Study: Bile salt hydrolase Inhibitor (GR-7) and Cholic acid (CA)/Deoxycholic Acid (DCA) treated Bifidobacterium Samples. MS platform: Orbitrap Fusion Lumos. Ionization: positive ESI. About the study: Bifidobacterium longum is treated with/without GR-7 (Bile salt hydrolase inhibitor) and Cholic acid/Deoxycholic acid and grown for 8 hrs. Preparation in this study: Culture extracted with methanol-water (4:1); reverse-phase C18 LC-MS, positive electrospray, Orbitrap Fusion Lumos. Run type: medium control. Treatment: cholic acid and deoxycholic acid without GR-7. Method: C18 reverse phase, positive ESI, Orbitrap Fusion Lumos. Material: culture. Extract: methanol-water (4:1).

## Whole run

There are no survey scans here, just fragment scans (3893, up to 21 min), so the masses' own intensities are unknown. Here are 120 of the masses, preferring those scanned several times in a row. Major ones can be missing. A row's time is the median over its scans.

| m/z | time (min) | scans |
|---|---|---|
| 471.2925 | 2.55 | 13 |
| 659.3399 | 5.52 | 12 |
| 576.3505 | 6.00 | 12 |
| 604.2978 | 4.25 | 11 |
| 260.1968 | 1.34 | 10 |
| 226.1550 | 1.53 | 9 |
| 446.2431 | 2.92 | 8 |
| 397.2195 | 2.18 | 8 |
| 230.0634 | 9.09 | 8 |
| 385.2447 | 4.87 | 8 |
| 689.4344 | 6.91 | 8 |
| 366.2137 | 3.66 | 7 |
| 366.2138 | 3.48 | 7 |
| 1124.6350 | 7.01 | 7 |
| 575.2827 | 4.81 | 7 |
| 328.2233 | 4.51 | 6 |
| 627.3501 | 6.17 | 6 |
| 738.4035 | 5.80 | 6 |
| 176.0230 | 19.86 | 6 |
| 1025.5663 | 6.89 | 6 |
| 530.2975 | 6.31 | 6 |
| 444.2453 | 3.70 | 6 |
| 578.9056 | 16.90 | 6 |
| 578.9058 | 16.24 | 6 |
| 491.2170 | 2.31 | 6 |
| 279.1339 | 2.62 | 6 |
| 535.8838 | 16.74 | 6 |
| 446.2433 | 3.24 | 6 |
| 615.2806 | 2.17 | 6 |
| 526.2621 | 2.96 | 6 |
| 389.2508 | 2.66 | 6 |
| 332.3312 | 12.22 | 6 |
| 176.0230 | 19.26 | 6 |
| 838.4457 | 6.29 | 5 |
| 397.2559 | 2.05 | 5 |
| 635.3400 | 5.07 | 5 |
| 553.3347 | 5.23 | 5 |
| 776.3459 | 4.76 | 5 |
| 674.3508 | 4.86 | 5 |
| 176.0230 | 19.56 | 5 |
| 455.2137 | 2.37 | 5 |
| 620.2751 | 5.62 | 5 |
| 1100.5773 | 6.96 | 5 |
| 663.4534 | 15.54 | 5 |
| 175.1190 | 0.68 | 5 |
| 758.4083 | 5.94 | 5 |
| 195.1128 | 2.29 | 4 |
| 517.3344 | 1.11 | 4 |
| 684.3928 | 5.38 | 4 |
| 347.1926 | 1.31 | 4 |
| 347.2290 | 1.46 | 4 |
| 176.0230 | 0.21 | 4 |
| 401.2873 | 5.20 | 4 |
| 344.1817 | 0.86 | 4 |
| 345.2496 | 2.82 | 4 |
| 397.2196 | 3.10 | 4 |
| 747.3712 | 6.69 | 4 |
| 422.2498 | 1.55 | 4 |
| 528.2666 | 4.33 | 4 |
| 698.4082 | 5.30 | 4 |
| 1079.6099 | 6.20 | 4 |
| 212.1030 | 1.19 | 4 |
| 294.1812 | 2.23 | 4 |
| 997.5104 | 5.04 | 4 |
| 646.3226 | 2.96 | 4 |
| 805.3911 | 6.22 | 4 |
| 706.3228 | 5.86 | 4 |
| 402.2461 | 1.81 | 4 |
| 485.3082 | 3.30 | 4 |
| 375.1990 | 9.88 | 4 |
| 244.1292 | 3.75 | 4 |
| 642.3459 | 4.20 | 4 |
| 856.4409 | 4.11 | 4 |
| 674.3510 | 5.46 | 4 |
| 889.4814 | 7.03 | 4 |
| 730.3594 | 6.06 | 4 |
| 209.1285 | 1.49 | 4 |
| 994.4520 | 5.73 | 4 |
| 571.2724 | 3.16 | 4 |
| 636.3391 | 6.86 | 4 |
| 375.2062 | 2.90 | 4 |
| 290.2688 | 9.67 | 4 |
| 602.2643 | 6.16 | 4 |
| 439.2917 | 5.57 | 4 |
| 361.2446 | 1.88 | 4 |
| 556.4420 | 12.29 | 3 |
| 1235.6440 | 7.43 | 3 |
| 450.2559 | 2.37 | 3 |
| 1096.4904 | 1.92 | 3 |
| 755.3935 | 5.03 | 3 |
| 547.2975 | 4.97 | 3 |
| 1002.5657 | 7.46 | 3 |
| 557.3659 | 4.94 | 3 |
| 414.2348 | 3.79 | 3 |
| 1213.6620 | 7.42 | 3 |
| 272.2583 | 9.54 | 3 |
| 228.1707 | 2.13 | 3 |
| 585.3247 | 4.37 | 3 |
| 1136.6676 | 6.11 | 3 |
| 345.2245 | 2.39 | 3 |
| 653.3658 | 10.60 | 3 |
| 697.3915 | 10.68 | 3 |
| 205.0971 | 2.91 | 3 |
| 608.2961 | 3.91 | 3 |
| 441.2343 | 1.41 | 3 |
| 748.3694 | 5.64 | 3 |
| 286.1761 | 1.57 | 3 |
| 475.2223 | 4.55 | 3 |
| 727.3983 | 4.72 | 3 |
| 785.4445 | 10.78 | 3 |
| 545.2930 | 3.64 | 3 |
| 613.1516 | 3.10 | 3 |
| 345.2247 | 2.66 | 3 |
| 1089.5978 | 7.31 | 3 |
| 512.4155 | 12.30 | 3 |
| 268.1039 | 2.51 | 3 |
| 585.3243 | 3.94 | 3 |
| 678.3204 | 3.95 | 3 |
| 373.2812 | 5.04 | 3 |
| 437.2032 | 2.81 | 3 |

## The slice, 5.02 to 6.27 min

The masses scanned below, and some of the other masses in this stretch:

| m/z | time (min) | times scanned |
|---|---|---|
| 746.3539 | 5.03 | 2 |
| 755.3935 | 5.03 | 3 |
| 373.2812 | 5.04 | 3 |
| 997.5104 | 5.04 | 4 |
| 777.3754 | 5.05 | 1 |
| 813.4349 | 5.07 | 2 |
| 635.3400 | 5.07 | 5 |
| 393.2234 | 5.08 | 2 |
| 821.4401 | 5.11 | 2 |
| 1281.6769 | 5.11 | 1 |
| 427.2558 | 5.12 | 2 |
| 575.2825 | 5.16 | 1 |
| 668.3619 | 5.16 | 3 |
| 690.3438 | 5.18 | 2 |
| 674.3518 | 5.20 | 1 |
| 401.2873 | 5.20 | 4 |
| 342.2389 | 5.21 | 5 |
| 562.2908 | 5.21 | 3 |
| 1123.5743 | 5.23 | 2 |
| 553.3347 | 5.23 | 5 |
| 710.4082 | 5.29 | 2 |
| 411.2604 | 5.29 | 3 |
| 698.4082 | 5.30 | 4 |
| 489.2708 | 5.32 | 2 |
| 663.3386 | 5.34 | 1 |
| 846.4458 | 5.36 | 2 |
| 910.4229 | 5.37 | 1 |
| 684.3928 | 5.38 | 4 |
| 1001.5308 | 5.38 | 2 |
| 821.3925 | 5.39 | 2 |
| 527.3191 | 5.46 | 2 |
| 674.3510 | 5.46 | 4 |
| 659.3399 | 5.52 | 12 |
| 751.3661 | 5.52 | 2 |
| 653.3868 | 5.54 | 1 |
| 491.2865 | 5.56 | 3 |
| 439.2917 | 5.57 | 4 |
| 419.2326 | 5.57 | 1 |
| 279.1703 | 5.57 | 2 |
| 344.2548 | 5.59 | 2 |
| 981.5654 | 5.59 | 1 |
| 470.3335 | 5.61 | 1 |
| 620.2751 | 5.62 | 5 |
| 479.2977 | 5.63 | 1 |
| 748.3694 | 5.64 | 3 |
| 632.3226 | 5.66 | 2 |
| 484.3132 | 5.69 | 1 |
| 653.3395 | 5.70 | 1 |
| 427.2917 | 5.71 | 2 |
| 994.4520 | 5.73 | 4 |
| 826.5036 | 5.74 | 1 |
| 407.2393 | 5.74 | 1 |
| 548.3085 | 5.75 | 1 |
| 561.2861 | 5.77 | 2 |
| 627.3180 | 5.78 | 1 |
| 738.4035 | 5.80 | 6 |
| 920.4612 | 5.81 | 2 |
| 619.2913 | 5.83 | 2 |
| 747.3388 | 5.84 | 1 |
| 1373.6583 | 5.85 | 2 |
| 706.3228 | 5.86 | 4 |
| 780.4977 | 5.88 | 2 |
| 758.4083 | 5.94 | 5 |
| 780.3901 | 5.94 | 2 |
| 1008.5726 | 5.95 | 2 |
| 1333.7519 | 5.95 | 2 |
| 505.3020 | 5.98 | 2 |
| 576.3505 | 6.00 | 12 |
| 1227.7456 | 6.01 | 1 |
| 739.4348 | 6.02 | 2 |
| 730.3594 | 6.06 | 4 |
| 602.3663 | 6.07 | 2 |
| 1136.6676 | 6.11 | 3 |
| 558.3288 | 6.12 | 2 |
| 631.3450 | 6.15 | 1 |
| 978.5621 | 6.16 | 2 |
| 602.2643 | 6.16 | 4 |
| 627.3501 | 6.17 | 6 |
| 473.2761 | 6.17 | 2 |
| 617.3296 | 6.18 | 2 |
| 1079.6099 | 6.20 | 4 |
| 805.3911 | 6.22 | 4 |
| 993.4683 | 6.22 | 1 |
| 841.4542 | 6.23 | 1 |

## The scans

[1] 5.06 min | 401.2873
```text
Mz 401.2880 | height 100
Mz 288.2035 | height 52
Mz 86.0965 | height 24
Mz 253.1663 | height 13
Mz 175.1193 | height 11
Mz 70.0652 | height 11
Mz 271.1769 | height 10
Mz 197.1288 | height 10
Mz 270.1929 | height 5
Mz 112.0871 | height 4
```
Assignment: [M+H]+ of C18H36N6O4; a weak lead is Ile-Arg-Leu, CCC(C)C(N)C(=O)NC(CCCN=C(N)N)C(=O)NC(CC(C)C)C(=O)O or something close to it. Estimated probability 0.52. Likely class: Polypeptides.
Assigned peaks:
70.0652: C4H8N+
86.0965: C5H12N+
112.0871: C5H10N3+
175.1193: C6H15N4O2+
197.1288: C10H17N2O2+
253.1663: C12H21N4O2+
270.1929: C12H24N5O2+
271.1769: C12H23N4O3+
288.2035: C12H26N5O3+
401.2880: C18H37N6O4+ (precursor)

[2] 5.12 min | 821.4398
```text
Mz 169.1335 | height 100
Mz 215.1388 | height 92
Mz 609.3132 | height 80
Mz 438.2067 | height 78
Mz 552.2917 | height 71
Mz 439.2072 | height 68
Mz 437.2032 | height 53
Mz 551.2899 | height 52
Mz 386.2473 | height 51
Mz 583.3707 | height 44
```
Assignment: Ion formula probably C38H61N8O12+. Estimated probability 0.70.
Assigned peaks:
169.1335: C9H17N2O+
215.1388: C10H19N2O3+
386.2473: C27H32NO+
609.3132: C29H45N4O10+
Possible structures for C38H60N8O12 [M+H]+ (probability):
13% CC(C)CC(NC(=O)C(NC(=O)C1CCCN1C(=O)C(CCC(=O)O)NC(=O)C1CCC(=O)N1)C(C)C)C(=O)NCC(=O)N1CCCC1C(=O)NC(C(=O)O)C(C)C (in silico)
87% other

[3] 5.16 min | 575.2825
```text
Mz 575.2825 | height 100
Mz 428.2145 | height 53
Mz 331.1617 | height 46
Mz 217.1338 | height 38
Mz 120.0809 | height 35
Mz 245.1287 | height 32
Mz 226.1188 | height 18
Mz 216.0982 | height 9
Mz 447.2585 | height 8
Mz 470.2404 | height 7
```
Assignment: [M+H]+ of C27H38N6O8; probably NC(=O)CCC(NC(=O)C1CCCN1C(=O)C1CCCN1C(=O)C(N)Cc1ccccc1)C(=O)NC(CO)C(=O)O or a near isomer. Estimated probability 0.78. Likely class: Polypeptides.
Assigned peaks:
120.0809: C8H10N+
216.0982: C8H14N3O4+
217.1338: C13H17N2O+
226.1188: C10H16N3O3+
245.1287: C14H17N2O2+
331.1617: C13H23N4O6+
447.2585: C23H35N4O5+
575.2825: C27H39N6O8+ (precursor)

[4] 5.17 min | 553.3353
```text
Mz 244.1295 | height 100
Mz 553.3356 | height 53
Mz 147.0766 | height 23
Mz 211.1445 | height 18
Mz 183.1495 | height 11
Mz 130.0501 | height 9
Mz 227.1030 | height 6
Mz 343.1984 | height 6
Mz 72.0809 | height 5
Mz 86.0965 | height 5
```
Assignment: [M+H]+ of C26H44N6O7; a weak lead is CC(C)CC(N)C(=O)N1CCCC1C(=O)NC(C(=O)N1CCCC1C(=O)NC(CCC(N)=O)C(=O)O)C(C)C or something close to it. Estimated probability 0.53.
Assigned peaks:
72.0809: C4H10N+
86.0965: C5H12N+
130.0501: C5H8NO3+
147.0766: C5H11N2O3+
183.1495: C10H19N2O+
211.1445: C11H19N2O2+
244.1295: C10H18N3O4+
553.3356: C26H45N6O7+ (precursor)

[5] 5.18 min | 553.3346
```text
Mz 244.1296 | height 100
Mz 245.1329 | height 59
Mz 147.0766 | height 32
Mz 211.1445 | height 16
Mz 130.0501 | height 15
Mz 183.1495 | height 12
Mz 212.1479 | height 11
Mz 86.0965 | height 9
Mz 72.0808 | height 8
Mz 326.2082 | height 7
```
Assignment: [M+H]+ of C26H44N6O7; a weak lead is CC(C)CC(N)C(=O)N1CCCC1C(=O)NC(C(=O)N1CCCC1C(=O)NC(CCC(N)=O)C(=O)O)C(C)C or something close to it. Estimated probability 0.52.
Assigned peaks:
72.0808: C4H10N+
86.0965: C5H12N+
130.0501: C5H8NO3+
147.0766: C5H11N2O3+
183.1495: C10H19N2O+
211.1445: C11H19N2O2+
244.1296: C10H18N3O4+
245.1329: C19H17+

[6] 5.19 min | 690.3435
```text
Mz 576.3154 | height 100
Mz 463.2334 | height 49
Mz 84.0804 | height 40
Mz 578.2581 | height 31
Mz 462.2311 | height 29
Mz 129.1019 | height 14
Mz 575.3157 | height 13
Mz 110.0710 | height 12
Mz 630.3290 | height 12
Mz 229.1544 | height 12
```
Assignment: C30H49N7NaO10+; most likely C30H49N7O10 as [M+Na]+. No structure assigned. A better scan would help confirm this. Estimated probability 0.91.
Assigned peaks:
84.0804: C5H10N+
110.0710: C5H8N3+
129.1019: C6H13N2O+
229.1544: C11H21N2O3+
575.3157: C26H44N6NaO7+

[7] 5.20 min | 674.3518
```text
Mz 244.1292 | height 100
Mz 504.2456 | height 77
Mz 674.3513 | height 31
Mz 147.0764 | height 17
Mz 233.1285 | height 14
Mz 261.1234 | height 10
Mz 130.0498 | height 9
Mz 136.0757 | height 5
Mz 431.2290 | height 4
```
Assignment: [M+H]+ of C32H47N7O9; a weak lead is CC(N)C(=O)NC(C(=O)N1CCCC1C(=O)NC(Cc1ccc(O)cc1)C(=O)N1CCCC1C(=O)NC(CCC(N)=O)C(=O)O)C(C)C or something close to it. Estimated probability 0.52.
Assigned peaks:
130.0498: C5H8NO3+
136.0757: C8H10NO+
147.0764: C5H11N2O3+
233.1285: C13H17N2O2+
244.1292: C10H18N3O4+
261.1234: C14H17N2O3+
431.2290: C22H31N4O5+
504.2456: C24H34N5O7+
674.3513: C32H48N7O9+ (precursor)

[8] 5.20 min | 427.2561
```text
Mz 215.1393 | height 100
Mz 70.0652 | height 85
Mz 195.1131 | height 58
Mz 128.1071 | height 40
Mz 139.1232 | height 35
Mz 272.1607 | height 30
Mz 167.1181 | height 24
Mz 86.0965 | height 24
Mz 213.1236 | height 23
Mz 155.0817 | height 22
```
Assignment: C20H35N4O6+; most likely C20H34N4O6 as [M+H]+. No structure assigned. Estimated probability 0.89. Likely class: Polypeptides.
Assigned peaks:
70.0652: C4H8N+
86.0965: C5H12N+
128.1071: C7H14NO+
139.1232: C8H15N2+
155.0817: C7H11N2O2+
167.1181: C9H15N2O+
195.1131: C10H15N2O2+
213.1236: C10H17N2O3+
215.1393: C10H19N2O3+
272.1607: C12H22N3O4+
Possible structures for C20H34N4O6 [M+H]+ (probability):
12% CC(=O)NC(CC(C)C)C(=O)NCC(=O)N1CCCC1C(=O)NC(C(=O)O)C(C)C (in silico)
88% other

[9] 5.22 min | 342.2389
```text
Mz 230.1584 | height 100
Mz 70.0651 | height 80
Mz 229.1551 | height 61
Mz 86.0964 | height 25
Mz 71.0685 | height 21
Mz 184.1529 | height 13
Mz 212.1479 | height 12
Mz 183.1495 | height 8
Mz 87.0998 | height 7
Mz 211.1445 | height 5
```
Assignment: The ion is C17H32N3O4+. Estimated probability 1.00. Likely class: Carboxylic acids and derivatives.
Assigned peaks:
70.0651: C4H8N+
86.0964: C5H12N+
183.1495: C10H19N2O+
211.1445: C11H19N2O2+
229.1551: C11H21N2O3+

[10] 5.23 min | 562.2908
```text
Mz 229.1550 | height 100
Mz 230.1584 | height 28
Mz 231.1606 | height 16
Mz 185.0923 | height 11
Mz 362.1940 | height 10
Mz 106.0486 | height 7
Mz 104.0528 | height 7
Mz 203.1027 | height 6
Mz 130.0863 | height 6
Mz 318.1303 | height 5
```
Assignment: C24H44N5O8S+; most likely C24H43N5O8S as [M+H]+. No structure assigned. Estimated probability 0.89.
Assigned peaks:
104.0528: C4H10NS+
130.0863: C6H12NO2+
185.0923: C8H13N2O3+
203.1027: C8H15N2O4+
229.1550: C11H21N2O3+

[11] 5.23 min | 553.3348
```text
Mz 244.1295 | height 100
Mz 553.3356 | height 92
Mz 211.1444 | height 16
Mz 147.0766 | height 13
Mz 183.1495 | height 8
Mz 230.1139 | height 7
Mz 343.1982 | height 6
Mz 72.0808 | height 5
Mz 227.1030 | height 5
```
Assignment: [M+H]+ of C26H44N6O7; a weak lead is CC(C)CC(N)C(=O)N1CCCC1C(=O)NC(C(=O)N1CCCC1C(=O)NC(CCC(N)=O)C(=O)O)C(C)C or something close to it. Estimated probability 0.53.
Assigned peaks:
72.0808: C4H10N+
147.0766: C5H11N2O3+
183.1495: C10H19N2O+
211.1444: C11H19N2O2+
230.1139: C9H16N3O4+
244.1295: C10H18N3O4+
553.3356: C26H45N6O7+ (precursor)

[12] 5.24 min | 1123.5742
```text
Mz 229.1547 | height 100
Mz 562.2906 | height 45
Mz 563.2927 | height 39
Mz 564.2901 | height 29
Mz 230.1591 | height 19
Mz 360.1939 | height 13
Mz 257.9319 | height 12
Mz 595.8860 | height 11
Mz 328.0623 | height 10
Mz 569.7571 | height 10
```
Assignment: Ion formula probably C48H87N10O16S2+. A better scan would help confirm this.

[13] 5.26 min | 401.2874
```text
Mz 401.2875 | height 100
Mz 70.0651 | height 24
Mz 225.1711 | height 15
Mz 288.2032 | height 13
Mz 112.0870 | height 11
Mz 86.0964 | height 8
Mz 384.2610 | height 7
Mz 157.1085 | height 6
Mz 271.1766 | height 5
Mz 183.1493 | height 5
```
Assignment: [M+H]+ of C18H36N6O4; a weak lead is Arg-Ile-Ile, CCC(C)C(NC(=O)C(NC(=O)C(N)CCCN=C(N)N)C(C)CC)C(=O)O or something close to it. Estimated probability 0.52. Likely class: Polypeptides.
Assigned peaks:
70.0651: C4H8N+
86.0964: C5H12N+
112.0870: C5H10N3+
157.1085: C6H13N4O+
183.1493: C10H19N2O+
225.1711: C11H21N4O+
271.1766: C12H23N4O3+
288.2032: C12H26N5O3+
384.2610: C18H34N5O4+ (NH3 lost)
401.2875: C18H37N6O4+ (precursor)
Possible structures for C18H36N6O4 [M+H]+ (probability):
10% Arg-Ile-Ile, CCC(C)C(NC(=O)C(NC(=O)C(N)CCCN=C(N)N)C(C)CC)C(=O)O
5% Arg-Leu-Leu, CC(C)CC(NC(=O)C(CC(C)C)NC(=O)C(N)CCCN=C(N)N)C(=O)O
4% Arg-Leu-Ile, CCC(C)C(NC(=O)C(CC(C)C)NC(=O)C(N)CCCN=C(N)N)C(=O)O
81% other

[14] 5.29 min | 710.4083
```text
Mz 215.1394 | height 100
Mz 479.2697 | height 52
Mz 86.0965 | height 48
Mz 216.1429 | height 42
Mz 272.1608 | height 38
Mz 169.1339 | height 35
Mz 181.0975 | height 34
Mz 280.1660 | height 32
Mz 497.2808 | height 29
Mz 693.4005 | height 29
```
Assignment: [M+H]+ of C33H55N7O10; a weak lead is CC(C)CC(NC(=O)C(NC(=O)C1CCCN1C(=O)C(N)CCC(=O)O)C(C)C)C(=O)NCC(=O)N1CCCC1C(=O)NC(C(=O)O)C(C)C or something close to it. Estimated probability 0.51. Likely class: Polypeptides.
Assigned peaks:
86.0965: C5H12N+
169.1339: C9H17N2O+
181.0975: C9H13N2O2+
215.1394: C10H19N2O3+
280.1660: C14H22N3O3+
479.2697: C20H39N4O9+
497.2808: C20H41N4O10+
Possible structures for C33H55N7O10 [M+H]+ (probability):
41% CC(C)CC(NC(=O)C(NC(=O)C1CCCN1C(=O)C(N)CCC(=O)O)C(C)C)C(=O)NCC(=O)N1CCCC1C(=O)NC(C(=O)O)C(C)C
59% other

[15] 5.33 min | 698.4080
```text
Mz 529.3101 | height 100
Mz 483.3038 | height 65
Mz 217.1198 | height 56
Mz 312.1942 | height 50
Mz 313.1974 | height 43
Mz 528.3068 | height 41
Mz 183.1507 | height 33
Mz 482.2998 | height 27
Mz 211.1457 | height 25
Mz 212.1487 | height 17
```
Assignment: C32H56N7O10+; most likely C32H55N7O10 as [M+H]+. No structure assigned. Estimated probability 0.92. Likely class: Polypeptides. A better scan would help confirm this.
Assigned peaks:
217.1198: C10H13N6+
312.1942: C18H24N4O+•
528.3068: C29H42N3O6+

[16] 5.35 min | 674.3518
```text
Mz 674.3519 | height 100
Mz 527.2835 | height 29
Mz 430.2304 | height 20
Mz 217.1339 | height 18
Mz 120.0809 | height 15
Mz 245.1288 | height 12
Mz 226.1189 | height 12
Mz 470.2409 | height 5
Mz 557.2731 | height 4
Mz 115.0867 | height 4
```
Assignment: [M+H]+ of C32H47N7O9; probably CC(C)C(NC(=O)C(CO)NC(=O)C(CCC(N)=O)NC(=O)C1CCCN1C(=O)C1CCCN1C(=O)C(N)Cc1ccccc1)C(=O)O or a near isomer. Estimated probability 0.75. Likely class: Polypeptides.
Assigned peaks:
115.0867: C5H11N2O+
120.0809: C8H10N+
217.1339: C13H17N2O+
226.1189: C10H16N3O3+
245.1288: C14H17N2O2+
470.2409: C26H34N2O6+•
674.3519: C32H48N7O9+ (precursor)

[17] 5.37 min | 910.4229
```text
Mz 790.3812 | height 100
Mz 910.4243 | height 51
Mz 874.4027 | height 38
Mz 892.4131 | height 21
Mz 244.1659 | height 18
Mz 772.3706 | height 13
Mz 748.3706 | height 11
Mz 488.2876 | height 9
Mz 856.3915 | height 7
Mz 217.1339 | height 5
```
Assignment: Precursor loses H2O to 892.4131, 2 H2O to 874.4027, C6H10O5 to 748.3706.

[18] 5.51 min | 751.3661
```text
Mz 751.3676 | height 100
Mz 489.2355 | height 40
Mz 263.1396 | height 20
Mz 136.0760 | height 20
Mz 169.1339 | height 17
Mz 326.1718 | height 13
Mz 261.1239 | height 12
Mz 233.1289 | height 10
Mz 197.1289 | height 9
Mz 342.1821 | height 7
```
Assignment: [M+H]+ of C38H50N6O10; probably CC(C)C(NC(=O)C1CCCN1C(=O)C(N)Cc1ccc(O)cc1)C(=O)NC(CCC(=O)O)C(=O)N1CCCC1C(=O)NC(Cc1ccccc1)C(=O)O or a near isomer. Estimated probability 0.79. Likely class: Carboxylic acids and derivatives.
Assigned peaks:
136.0760: C8H10NO+
169.1339: C9H17N2O+
197.1289: C10H17N2O2+
233.1289: C13H17N2O2+
261.1239: C14H17N2O3+
263.1396: C14H19N2O3+
326.1718: C17H26O6+•
342.1821: C21H26O4+•
751.3676: C38H51N6O10+ (precursor)

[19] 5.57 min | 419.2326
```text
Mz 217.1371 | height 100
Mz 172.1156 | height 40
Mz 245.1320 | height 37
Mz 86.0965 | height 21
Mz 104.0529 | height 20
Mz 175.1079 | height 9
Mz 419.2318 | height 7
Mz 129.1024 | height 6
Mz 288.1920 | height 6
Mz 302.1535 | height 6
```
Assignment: C18H35N4O5S+; most likely C18H34N4O5S as [M+H]+. No structure assigned. Estimated probability 1.00. Likely class: Polypeptides.
Assigned peaks:
86.0965: C5H12N+
104.0529: C4H10NS+
129.1024: C6H13N2O+
172.1156: C9H18NS+
175.1079: C7H15N2O3+
217.1371: C10H21N2OS+
245.1320: C11H21N2O2S+
288.1920: C13H26N3O4+
302.1535: C13H24N3O3S+
419.2318: C18H35N4O5S+ (precursor)
Possible structures for C18H34N4O5S [M+H]+ (probability):
7% CSCCC(N)C(=O)NC(CC(C)C)C(=O)NCC(=O)NC(C(=O)O)C(C)C (in silico)
5% CCC(C)C(NC(=O)C(N)CCSC)C(=O)NCC(=O)NC(C(=O)O)C(C)C (in silico)
88% other

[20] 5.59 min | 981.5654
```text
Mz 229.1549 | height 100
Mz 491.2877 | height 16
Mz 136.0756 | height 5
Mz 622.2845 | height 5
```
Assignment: C50H77N8O12+; most likely C25H38N4O6 as [2M+H]+. No structure assigned. Estimated probability 0.91. Likely class: Carboxylic acids and derivatives. This ion alone may not settle the call.
Assigned peaks:
136.0756: C8H10NO+
229.1549: C11H21N2O3+
491.2877: C26H35N8O2+
622.2845: C31H44NO12+

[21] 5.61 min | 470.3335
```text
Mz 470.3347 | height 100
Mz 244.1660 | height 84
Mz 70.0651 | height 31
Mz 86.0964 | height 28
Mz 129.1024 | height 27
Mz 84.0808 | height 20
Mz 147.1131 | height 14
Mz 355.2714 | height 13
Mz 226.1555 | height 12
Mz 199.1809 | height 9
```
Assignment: C23H44N5O5+; most likely C23H43N5O5 as [M+H]+. No structure assigned. Estimated probability 0.97. Likely class: Polypeptides.
Assigned peaks:
70.0651: C4H8N+
84.0808: C5H10N+
86.0964: C5H12N+
129.1024: C6H13N2O+
147.1131: C6H15N2O2+
199.1809: C11H23N2O+
226.1555: C11H20N3O2+
244.1660: C11H22N3O3+
470.3347: C23H44N5O5+ (precursor)

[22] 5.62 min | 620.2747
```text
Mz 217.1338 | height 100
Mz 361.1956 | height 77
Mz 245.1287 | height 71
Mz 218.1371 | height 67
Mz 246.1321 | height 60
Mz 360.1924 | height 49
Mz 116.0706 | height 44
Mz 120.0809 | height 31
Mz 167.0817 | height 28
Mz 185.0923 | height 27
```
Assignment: C29H42N5O8S+; most likely C29H41N5O8S as [M+H]+. No structure assigned. Estimated probability 0.99. Likely class: Polypeptides.
Assigned peaks:
116.0706: C5H10NO2+
120.0809: C8H10N+
167.0817: C8H11N2O2+
185.0923: C8H13N2O3+
217.1338: C13H17N2O+
245.1287: C14H17N2O2+
Possible structures for C29H41N5O8S [M+H]+ (probability):
22% CSCCC(NC(=O)C(N)CCC(=O)O)C(=O)N1CCCC1C(=O)NC(Cc1ccccc1)C(=O)N1CCCC1C(=O)O (in silico)
78% other

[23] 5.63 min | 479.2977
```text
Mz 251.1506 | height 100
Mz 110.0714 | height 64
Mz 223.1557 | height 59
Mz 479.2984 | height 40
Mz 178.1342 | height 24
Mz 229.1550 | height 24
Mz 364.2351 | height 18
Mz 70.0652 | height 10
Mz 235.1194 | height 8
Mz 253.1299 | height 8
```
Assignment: C23H39N6O5+; most likely C23H38N6O5 as [M+H]+. No structure assigned. Estimated probability 0.99. Likely class: Polypeptides.
Assigned peaks:
70.0652: C4H8N+
110.0714: C5H8N3+
178.1342: C10H16N3+
223.1557: C11H19N4O+
229.1550: C11H21N2O3+
235.1194: C11H15N4O2+
251.1506: C12H19N4O2+
253.1299: C11H17N4O3+
364.2351: C20H32N2O4+•
479.2984: C23H39N6O5+ (precursor)
Possible structures for C23H38N6O5 [M+H]+ (probability):
8% CC(C)CC(NC(=O)C(N)Cc1cnc[nH]1)C(=O)NC(CC(C)C)C(=O)N1CCCC1C(=O)O (in silico)
5% CC(C)CC(N)C(=O)NC(Cc1cnc[nH]1)C(=O)NC(CC(C)C)C(=O)N1CCCC1C(=O)O (in silico)
87% other

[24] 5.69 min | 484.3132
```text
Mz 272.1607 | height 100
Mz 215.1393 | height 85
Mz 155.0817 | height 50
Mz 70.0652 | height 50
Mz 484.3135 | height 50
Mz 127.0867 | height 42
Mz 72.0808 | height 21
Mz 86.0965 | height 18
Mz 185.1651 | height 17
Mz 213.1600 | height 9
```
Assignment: C23H42N5O6+; most likely C23H41N5O6 as [M+H]+. No structure assigned. Estimated probability 1.00. Likely class: Polypeptides.
Assigned peaks:
70.0652: C4H8N+
72.0808: C4H10N+
86.0965: C5H12N+
127.0867: C6H11N2O+
155.0817: C7H11N2O2+
185.1651: C10H21N2O+
213.1600: C11H21N2O2+
215.1393: C10H19N2O3+
272.1607: C12H22N3O4+
484.3135: C23H42N5O6+ (precursor)
Possible structures for C23H41N5O6 [M+H]+ (probability):
47% CC(C)CC(NC(=O)C(N)C(C)C)C(=O)NCC(=O)N1CCCC1C(=O)NC(C(=O)O)C(C)C
4% CCC(C)C(NC(=O)C(N)C(C)C)C(=O)NCC(=O)N1CCCC1C(=O)NC(C(=O)O)C(C)C (in silico)
4% CCC(C)C(N)C(=O)NC(C(=O)NCC(=O)N1CCCC1C(=O)NC(C(=O)O)C(C)C)C(C)C (in silico)
45% other

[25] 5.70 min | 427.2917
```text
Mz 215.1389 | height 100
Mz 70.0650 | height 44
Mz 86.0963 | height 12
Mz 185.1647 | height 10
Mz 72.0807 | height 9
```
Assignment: C21H39N4O5+; most likely C21H38N4O5 as [M+H]+. No structure assigned. Estimated probability 1.00. Likely class: Polypeptides.
Assigned peaks:
70.0650: C4H8N+
72.0807: C4H10N+
86.0963: C5H12N+
185.1647: C10H21N2O+
215.1389: C10H19N2O3+
Possible structures for C21H38N4O5 [M+H]+ (probability):
15% CC(C)CC(NC(=O)C(N)C(C)C)C(=O)N1CCCC1C(=O)NC(C(=O)O)C(C)C
7% CCC(C)C(NC(=O)C(N)C(C)C)C(=O)N1CCCC1C(=O)NC(C(=O)O)C(C)C (in silico)
78% other

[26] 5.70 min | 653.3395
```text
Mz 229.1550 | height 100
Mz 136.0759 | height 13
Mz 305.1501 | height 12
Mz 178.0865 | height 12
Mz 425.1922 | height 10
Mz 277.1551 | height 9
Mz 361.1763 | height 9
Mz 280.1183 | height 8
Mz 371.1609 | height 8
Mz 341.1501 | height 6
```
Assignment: C31H49N4O11+; most likely C31H48N4O11 as [M+H]+. No structure assigned. Estimated probability 0.90. Likely class: Carboxylic acids and derivatives.
Assigned peaks:
136.0759: C8H10NO+
178.0865: C10H12NO2+
229.1550: C11H21N2O3+
277.1551: C15H21N2O3+
280.1183: C14H18NO5+
305.1501: C16H21N2O4+
341.1501: C19H21N2O4+
361.1763: C19H25N2O5+
371.1609: C20H23N2O5+
425.1922: C20H29N2O8+
Possible structures for C31H48N4O11 [M+H]+ (probability):
5% CCC(C)C(NC(=O)C1CCCN1C(=O)C(NC(=O)C(Cc1ccc(O)cc1)NCC(=O)C(O)C(O)C(O)CO)C(C)C)C(=O)O (in silico)
5% CC(C)CC(NC(=O)C1CCCN1C(=O)C(NC(=O)C(Cc1ccc(O)cc1)NCC(=O)C(O)C(O)C(O)CO)C(C)C)C(=O)O (in silico)
90% other

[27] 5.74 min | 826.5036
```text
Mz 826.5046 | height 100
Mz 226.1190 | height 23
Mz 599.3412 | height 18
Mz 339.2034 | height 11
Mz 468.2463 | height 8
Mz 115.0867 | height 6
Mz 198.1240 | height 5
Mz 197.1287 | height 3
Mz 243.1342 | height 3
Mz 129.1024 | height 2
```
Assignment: C38H68N9O11+; most likely C38H67N9O11 as [M+H]+. No structure assigned. Estimated probability 0.96. Likely class: Carboxylic acids and derivatives.
Assigned peaks:
115.0867: C5H11N2O+
129.1024: C6H13N2O+
197.1287: C10H17N2O2+
198.1240: C9H16N3O2+
226.1190: C10H16N3O3+
339.2034: C17H23N8+
468.2463: C23H36N2O8+•
599.3412: C31H51O11+
826.5046: C38H68N9O11+ (precursor)

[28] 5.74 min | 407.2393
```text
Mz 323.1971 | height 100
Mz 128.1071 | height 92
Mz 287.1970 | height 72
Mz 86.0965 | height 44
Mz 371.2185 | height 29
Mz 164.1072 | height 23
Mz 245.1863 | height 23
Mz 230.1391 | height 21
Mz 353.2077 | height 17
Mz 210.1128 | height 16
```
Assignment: C18H35N2O8+; most likely C18H34N2O8 as [M+H]+. No structure assigned. Estimated probability 0.95.
Assigned peaks:
86.0965: C5H12N+
128.1071: C7H14NO+
164.1072: C10H14NO+
210.1128: C11H16NO3+
230.1391: C11H20NO4+
245.1863: C12H25N2O3+
287.1970: C14H27N2O4+
323.1971: C17H27N2O4+
353.2077: C18H29N2O5+ (3 H2O lost)

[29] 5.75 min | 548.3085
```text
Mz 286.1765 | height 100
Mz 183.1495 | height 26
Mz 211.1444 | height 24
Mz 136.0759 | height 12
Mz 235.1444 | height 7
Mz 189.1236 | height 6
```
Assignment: The ion is C27H42N5O7+. Estimated probability 1.00. Likely class: Polypeptides.
Assigned peaks:
136.0759: C8H10NO+
183.1495: C10H19N2O+
189.1236: C8H17N2O3+
211.1444: C11H19N2O2+
235.1444: C13H19N2O2+
286.1765: C13H24N3O4+

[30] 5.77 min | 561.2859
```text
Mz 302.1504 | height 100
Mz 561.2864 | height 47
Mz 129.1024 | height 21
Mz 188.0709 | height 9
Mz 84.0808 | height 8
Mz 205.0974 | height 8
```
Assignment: The ion is C27H41N6O5S+. Estimated probability 0.91.
Assigned peaks:
84.0808: C5H10N+
129.1024: C6H13N2O+
188.0709: C11H10NO2+
205.0974: C11H13N2O2+
302.1504: C16H20N3O3+
561.2864: C27H41N6O5S+ (precursor)

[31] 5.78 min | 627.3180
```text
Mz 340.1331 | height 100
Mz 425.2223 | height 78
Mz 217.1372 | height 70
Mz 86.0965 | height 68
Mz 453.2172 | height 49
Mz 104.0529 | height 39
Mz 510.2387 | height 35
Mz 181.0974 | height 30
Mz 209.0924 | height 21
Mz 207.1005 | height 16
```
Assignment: C28H47N6O8S+; most likely C28H46N6O8S as [M+H]+. No structure assigned. Estimated probability 0.93. Likely class: Polypeptides.
Assigned peaks:
86.0965: C5H12N+
104.0529: C4H10NS+
181.0974: C9H13N2O2+
207.1005: C12H15O3+
209.0924: C10H13N2O3+
217.1372: C10H21N2OS+
Possible structures for C28H46N6O8S [M+H]+ (probability):
18% CCC(C)C(NC(=O)C(CCSC)NC(=O)C1CCCN1C(=O)C1CCC(=O)N1)C(=O)NCC(=O)NC(C(=O)O)C(C)C (in silico)
82% other

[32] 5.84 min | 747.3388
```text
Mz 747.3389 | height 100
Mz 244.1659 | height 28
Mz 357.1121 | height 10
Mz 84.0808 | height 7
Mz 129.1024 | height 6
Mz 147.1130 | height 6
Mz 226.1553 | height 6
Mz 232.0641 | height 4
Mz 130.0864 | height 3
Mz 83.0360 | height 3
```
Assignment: Candidate ion formulas, none certain: C43H47N4O8+, score 0.25. By mass alone: 147.1130 C6H15N2O2+, 130.0864 C6H12NO2+, 129.1024 C6H13N2O+, 84.0808 C5H10N+. Often a marker: 84.0808 (lysine or pipecolate immonium); isomers are possible.

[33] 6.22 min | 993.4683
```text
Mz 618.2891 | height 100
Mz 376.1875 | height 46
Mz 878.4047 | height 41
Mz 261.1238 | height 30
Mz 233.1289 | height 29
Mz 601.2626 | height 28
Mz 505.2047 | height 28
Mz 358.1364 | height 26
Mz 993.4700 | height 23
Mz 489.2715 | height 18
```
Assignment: C47H65N10O14+; most likely C47H64N10O14 as [M+H]+. No structure assigned. Estimated probability 0.74.
Assigned peaks:
233.1289: C13H17N2O2+
261.1238: C14H17N2O3+
376.1875: C20H22N7O+
993.4700: C47H65N10O14+ (precursor)

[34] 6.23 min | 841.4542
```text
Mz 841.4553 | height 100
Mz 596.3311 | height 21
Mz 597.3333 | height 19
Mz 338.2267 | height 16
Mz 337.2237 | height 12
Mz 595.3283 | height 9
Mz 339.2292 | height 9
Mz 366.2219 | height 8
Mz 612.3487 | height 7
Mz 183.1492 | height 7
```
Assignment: Not annotated.

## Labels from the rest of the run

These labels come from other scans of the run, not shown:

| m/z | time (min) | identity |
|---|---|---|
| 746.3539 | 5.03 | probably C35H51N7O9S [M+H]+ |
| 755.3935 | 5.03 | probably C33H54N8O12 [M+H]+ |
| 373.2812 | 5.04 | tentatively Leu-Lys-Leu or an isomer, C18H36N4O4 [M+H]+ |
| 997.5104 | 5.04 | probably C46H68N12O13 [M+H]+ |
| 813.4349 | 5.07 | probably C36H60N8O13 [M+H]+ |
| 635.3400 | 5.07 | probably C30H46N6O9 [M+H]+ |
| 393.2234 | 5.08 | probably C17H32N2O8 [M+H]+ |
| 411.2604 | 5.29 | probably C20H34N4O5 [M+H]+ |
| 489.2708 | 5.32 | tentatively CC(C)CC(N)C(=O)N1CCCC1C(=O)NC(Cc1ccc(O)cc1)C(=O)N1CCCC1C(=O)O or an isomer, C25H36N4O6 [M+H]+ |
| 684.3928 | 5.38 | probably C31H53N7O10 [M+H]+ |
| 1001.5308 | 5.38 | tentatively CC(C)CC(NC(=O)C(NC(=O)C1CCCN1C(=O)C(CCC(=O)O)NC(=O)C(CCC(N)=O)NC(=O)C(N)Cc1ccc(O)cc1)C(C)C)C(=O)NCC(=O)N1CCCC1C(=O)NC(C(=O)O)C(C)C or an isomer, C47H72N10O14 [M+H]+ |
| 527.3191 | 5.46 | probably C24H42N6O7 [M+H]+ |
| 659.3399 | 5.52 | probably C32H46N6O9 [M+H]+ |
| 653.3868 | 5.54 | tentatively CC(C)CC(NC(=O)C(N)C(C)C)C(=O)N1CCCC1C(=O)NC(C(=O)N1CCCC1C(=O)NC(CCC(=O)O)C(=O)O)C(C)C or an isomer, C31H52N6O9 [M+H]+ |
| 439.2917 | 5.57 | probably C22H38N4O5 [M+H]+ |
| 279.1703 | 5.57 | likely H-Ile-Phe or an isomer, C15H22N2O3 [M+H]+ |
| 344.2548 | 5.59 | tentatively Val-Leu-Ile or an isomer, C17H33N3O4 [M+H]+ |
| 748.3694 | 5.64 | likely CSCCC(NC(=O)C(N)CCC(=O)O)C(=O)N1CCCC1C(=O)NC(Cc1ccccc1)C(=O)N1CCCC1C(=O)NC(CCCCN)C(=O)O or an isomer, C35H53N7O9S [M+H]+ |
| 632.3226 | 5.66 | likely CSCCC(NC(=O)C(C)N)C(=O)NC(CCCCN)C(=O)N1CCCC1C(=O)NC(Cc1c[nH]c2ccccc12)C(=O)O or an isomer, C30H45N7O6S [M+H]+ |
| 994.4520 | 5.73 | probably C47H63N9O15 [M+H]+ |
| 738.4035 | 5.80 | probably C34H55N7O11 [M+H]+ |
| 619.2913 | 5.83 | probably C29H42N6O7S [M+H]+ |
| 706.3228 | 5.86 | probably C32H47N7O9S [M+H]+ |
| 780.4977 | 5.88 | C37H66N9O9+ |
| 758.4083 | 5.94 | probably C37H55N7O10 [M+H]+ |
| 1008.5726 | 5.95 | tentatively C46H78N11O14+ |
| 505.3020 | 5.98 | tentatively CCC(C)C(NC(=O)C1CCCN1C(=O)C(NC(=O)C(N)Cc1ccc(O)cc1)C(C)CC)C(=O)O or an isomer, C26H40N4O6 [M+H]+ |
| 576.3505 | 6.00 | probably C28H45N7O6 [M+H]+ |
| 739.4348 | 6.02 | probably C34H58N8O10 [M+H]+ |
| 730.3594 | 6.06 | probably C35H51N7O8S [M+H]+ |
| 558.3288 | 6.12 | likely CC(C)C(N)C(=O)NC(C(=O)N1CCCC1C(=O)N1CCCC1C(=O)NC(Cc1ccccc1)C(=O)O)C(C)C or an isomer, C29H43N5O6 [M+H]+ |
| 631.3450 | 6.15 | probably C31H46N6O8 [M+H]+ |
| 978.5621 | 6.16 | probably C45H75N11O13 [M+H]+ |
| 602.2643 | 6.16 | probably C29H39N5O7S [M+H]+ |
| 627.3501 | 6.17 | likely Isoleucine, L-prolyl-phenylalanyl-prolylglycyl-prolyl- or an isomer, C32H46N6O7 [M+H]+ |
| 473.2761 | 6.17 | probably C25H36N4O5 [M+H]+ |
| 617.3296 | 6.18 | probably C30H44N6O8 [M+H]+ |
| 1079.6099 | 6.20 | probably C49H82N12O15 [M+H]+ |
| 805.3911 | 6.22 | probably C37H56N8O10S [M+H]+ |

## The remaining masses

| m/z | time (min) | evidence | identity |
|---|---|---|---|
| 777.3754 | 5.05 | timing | probably [M+Na]+ of the molecule that gives 755.3935 (C33H54N8O12) |
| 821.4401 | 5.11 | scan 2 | tentatively C38H61N8O12+ |
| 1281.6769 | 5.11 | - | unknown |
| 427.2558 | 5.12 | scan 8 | probably C20H34N4O6 [M+H]+ |
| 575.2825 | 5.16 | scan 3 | likely NC(=O)CCC(NC(=O)C1CCCN1C(=O)C1CCCN1C(=O)C(N)Cc1ccccc1)C(=O)NC(CO)C(=O)O or an isomer, C27H38N6O8 [M+H]+ |
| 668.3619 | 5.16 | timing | probably [M+H]+ of the molecule that gives 690.3438 (C30H49N7O10) |
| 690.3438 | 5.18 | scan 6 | probably C30H49N7O10 [M+Na]+ |
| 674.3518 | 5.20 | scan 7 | tentatively CC(N)C(=O)NC(C(=O)N1CCCC1C(=O)NC(Cc1ccc(O)cc1)C(=O)N1CCCC1C(=O)NC(CCC(N)=O)C(=O)O)C(C)C or an isomer, C32H47N7O9 [M+H]+ |
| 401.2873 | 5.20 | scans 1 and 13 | tentatively Ile-Arg-Leu or an isomer, C18H36N6O4 [M+H]+ |
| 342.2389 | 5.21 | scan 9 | C17H32N3O4+ |
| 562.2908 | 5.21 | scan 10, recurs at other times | probably C24H43N5O8S [M+H]+ (perhaps background, or a peak's tail) |
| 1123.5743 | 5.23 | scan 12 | tentatively C48H87N10O16S2+ |
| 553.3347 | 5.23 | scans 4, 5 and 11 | tentatively CC(C)CC(N)C(=O)N1CCCC1C(=O)NC(C(=O)N1CCCC1C(=O)NC(CCC(N)=O)C(=O)O)C(C)C or an isomer, C26H44N6O7 [M+H]+ |
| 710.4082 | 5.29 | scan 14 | tentatively CC(C)CC(NC(=O)C(NC(=O)C1CCCN1C(=O)C(N)CCC(=O)O)C(C)C)C(=O)NCC(=O)N1CCCC1C(=O)NC(C(=O)O)C(C)C or an isomer, C33H55N7O10 [M+H]+ |
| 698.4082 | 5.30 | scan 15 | probably C32H55N7O10 [M+H]+ |
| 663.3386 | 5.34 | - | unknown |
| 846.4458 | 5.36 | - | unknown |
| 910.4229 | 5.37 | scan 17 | unknown |
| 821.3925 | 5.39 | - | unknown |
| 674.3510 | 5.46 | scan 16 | likely CC(C)C(NC(=O)C(CO)NC(=O)C(CCC(N)=O)NC(=O)C1CCCN1C(=O)C1CCCN1C(=O)C(N)Cc1ccccc1)C(=O)O or an isomer, C32H47N7O9 [M+H]+ |
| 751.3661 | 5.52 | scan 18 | likely CC(C)C(NC(=O)C1CCCN1C(=O)C(N)Cc1ccc(O)cc1)C(=O)NC(CCC(=O)O)C(=O)N1CCCC1C(=O)NC(Cc1ccccc1)C(=O)O or an isomer, C38H50N6O10 [M+H]+ |
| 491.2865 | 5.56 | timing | probably [M+H]+ of the molecule that gives 981.5654 (C25H38N4O6) |
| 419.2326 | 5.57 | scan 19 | probably C18H34N4O5S [M+H]+ |
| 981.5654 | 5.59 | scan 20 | probably C25H38N4O6 [2M+H]+ |
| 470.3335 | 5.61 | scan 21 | probably C23H43N5O5 [M+H]+ |
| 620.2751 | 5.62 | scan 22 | probably C29H41N5O8S [M+H]+ |
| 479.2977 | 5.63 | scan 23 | probably C23H38N6O5 [M+H]+ |
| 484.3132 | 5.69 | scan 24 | probably C23H41N5O6 [M+H]+ |
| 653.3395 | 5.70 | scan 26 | probably C31H48N4O11 [M+H]+ |
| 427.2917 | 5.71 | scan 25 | probably C21H38N4O5 [M+H]+ |
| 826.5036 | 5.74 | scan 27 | probably C38H67N9O11 [M+H]+ |
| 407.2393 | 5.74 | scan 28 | probably C18H34N2O8 [M+H]+ |
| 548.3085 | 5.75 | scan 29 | C27H42N5O7+ |
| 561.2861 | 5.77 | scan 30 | C27H41N6O5S+ |
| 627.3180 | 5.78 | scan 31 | probably C28H46N6O8S [M+H]+ |
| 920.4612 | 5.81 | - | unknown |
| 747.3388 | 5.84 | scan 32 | unknown |
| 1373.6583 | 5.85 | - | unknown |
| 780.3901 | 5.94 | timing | probably [M+Na]+ of the molecule that gives 758.4083 (C37H55N7O10) |
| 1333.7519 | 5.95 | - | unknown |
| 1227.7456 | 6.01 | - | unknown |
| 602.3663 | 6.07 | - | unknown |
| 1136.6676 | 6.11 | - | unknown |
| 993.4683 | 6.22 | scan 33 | probably C47H64N10O14 [M+H]+ |
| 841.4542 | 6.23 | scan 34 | unknown |

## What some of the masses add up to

- At 5.03 min, 2 masses probably come from one molecule, C33H54N8O12: 755.3935 [M+H]+ and 777.3754 [M+Na]+.
- At 5.18 min, 2 masses probably come from one molecule, C30H49N7O10: 690.3438 [M+Na]+ and 668.3619 [M+H]+.
- At 5.59 min, 2 masses probably come from one molecule, C25H38N4O6: 981.5654 [2M+H]+ and 491.2865 [M+H]+.
- At 5.94 min, 2 masses probably come from one molecule, C37H55N7O10: 758.4083 [M+H]+ and 780.3901 [M+Na]+.